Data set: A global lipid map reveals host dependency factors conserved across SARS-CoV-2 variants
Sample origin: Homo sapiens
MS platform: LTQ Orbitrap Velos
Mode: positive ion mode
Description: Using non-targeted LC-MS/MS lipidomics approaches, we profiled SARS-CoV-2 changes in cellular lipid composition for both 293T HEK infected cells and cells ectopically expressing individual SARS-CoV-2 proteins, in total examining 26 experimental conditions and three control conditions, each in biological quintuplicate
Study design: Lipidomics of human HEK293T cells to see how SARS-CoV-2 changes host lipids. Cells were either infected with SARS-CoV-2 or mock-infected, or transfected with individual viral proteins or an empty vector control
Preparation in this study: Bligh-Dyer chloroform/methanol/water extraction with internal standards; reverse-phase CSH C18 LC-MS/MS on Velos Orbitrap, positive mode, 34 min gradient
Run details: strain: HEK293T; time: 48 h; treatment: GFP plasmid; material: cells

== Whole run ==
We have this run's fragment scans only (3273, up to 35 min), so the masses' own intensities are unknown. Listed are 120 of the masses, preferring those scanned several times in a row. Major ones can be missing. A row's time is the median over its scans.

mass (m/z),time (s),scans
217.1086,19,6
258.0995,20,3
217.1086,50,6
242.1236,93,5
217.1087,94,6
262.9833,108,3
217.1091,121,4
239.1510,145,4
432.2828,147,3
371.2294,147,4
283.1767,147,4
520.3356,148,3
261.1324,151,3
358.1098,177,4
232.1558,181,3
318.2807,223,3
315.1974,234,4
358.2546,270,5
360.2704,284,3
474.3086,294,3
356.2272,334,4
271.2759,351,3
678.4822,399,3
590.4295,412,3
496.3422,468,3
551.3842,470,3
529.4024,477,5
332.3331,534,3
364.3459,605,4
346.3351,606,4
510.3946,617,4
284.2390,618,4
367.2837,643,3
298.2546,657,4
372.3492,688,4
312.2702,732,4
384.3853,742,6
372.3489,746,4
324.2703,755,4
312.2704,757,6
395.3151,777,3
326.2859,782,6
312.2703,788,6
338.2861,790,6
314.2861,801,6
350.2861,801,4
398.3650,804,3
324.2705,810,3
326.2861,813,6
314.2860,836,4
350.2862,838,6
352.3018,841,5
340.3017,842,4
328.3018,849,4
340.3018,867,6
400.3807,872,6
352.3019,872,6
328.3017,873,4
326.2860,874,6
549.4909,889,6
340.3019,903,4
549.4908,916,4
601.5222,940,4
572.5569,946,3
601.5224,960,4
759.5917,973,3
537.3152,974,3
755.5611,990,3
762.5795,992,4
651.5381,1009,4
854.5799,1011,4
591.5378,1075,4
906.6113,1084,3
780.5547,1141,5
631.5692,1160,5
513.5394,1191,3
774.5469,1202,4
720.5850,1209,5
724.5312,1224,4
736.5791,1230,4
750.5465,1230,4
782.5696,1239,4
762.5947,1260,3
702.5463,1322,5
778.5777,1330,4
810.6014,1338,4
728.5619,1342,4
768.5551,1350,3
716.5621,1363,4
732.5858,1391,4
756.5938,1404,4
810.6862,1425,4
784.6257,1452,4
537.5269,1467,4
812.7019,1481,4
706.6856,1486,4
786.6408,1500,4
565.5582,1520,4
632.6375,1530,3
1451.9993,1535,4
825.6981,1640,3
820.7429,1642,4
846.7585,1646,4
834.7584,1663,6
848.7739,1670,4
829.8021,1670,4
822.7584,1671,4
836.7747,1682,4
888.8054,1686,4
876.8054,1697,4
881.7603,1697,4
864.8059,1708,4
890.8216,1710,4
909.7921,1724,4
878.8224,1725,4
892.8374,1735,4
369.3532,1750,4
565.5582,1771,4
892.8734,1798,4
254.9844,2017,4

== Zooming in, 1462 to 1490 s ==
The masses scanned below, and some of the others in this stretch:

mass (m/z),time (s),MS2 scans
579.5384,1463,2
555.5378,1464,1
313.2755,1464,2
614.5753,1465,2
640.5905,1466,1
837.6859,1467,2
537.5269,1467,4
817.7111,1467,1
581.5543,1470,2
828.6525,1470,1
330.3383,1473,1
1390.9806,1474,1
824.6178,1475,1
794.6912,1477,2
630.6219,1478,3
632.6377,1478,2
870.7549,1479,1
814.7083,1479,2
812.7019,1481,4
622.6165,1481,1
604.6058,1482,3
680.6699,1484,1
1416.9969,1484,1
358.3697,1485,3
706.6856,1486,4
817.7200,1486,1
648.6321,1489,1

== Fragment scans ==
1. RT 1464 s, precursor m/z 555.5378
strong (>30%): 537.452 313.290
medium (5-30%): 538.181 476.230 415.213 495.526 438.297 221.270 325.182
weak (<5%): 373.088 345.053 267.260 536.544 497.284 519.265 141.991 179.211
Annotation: Tentative composition C35H71O4+. Another ion of the same compound would help confirm this. Much of the strong signal is not assigned to this ion.

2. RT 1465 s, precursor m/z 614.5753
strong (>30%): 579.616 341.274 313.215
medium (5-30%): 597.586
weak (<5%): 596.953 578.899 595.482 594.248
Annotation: Ion formula C37H76NO5+; adduct and structure open. A better scan would help confirm this. Much of the strong signal is not assigned to this ion.

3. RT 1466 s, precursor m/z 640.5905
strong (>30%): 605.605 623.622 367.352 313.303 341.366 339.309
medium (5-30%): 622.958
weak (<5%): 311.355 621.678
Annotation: Tentative composition C39H78NO5+. Much of the strong signal is not assigned to this ion.

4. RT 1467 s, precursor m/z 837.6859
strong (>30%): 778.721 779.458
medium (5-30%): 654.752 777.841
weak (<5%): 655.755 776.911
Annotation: Ion formula C47H95N2NaO6P+; adduct and structure open. A better scan would help confirm this. Much of the strong signal is not assigned to this ion.

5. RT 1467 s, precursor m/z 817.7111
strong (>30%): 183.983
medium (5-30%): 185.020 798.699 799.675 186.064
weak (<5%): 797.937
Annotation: Tentative composition C47H96N2O6P+. The selected precursor is its M+2 isotope peak.

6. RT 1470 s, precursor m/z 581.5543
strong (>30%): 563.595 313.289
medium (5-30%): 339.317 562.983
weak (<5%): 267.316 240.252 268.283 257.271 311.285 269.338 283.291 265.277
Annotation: Tentative composition C37H73O4+. Another ion of the same compound would help confirm this. Much of the strong signal is not assigned to this ion.

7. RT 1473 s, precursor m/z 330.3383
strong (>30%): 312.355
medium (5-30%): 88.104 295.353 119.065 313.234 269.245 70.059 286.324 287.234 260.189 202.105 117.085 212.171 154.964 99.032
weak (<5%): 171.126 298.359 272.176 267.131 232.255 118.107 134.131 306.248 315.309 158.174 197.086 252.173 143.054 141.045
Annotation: Tentative composition C20H44NO2+. Much of the strong signal is not assigned to this ion.

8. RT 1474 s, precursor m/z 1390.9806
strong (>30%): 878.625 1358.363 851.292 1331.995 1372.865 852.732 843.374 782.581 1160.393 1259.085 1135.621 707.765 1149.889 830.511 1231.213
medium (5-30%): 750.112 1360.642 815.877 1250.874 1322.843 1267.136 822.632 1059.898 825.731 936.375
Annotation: Tentative composition C75H142NO17P2+.

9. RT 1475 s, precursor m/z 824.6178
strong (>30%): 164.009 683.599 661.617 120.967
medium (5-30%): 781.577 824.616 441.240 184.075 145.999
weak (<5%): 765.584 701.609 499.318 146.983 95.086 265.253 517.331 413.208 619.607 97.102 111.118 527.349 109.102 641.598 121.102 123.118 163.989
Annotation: Ion formula C45H88NNaO8P+; adduct and structure open. Class: Glycerophospholipids.
Annotated peaks: 145.999 C2H6NNaO3P+; 164.009 C2H8NNaO4P+; 441.240 C21H39NaO6P+; 661.617 C43H81O4+ (loss of C2H7NNaO4P); 683.599 C43H80NaO4+ (loss of C2H8NO4P); 781.577 C43H83NaO8P+ (loss of C2H5N); 824.616 C45H88NNaO8P+ (precursor)

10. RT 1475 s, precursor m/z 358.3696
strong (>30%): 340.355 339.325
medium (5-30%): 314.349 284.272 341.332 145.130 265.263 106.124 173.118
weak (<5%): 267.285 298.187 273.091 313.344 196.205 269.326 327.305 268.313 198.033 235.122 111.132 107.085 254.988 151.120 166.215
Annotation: Tentative composition C22H48NO2+.

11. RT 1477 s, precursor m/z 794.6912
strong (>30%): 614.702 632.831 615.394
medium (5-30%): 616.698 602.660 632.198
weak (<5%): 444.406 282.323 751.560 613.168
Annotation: Ion formula C48H92NO7+; adduct and structure open. A better scan would help confirm this. Much of the strong signal is not assigned to this ion.

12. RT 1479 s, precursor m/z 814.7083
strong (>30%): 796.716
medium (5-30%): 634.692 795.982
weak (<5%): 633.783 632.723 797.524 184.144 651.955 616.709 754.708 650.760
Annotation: Tentative composition C48H94NO8+. The selected precursor is its M+2 isotope peak.

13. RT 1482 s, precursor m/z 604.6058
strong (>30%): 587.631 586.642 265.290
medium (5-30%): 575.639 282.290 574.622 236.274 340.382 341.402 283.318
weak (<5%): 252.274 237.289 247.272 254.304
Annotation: Tentative composition C40H78NO2+. A better scan would help confirm this. Much of the strong signal is not assigned to this ion.

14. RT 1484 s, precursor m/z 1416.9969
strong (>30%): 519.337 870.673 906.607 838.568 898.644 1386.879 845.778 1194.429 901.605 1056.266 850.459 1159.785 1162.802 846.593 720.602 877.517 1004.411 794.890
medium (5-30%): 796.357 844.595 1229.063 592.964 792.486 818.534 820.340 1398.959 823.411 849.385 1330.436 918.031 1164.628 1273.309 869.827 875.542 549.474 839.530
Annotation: Tentative composition C77H144NO17P2+.

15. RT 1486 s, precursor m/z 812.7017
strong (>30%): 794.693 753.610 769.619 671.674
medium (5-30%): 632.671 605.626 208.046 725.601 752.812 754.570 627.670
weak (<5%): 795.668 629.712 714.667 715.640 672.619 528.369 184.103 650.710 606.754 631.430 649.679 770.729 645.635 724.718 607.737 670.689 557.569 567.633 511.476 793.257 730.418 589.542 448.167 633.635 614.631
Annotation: Probably HexCer 42:1;O2, C48H93NO8, as [M+H]+.
Annotated peaks: 208.046 C6H10NO7+; 605.626 C41H81O2+; 671.674 C46H87O2+ (loss of C2H7NO6); 794.693 C48H92NO7+ (loss of H2O)

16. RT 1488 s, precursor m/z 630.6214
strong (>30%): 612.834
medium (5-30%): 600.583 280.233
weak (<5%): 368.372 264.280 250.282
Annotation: Likely inorganic or metal-containing ion.

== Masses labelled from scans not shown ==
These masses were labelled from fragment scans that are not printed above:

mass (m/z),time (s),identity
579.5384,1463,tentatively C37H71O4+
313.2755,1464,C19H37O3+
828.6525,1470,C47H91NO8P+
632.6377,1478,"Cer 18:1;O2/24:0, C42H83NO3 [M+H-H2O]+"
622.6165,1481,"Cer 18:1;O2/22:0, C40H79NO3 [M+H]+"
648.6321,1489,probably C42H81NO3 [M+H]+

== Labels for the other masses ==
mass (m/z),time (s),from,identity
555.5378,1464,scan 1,tentatively C35H71O4+ (the spectrum may be mixed)
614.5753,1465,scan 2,probably C37H76NO5+ (the spectrum may be mixed)
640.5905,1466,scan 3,tentatively C39H78NO5+ (the spectrum may be mixed)
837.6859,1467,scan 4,probably C47H95N2NaO6P+ (the spectrum may be mixed)
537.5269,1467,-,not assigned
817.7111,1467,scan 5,perhaps an isotope peak of C47H96N2O6P+
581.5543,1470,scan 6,tentatively C37H73O4+ (the spectrum may be mixed)
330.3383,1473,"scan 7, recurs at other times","tentatively C20H44NO2+ (the spectrum may be mixed) (perhaps background, or a peak's tail)"
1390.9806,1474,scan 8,tentatively C75H142NO17P2+
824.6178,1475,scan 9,C45H88NNaO8P+
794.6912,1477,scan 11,probably C48H92NO7+ (the spectrum may be mixed)
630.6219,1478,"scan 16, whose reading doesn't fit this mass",not assigned
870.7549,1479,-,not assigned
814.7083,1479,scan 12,perhaps an isotope peak of C48H94NO8+
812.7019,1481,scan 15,"likely HexCer 42:1;O2, C48H93NO8 [M+H]+"
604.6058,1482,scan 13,tentatively C40H78NO2+ (the spectrum may be mixed)
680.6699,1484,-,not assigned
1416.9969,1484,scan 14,tentatively C77H144NO17P2+
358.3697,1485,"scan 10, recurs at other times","tentatively C22H48NO2+ (perhaps background, or a peak's tail)"
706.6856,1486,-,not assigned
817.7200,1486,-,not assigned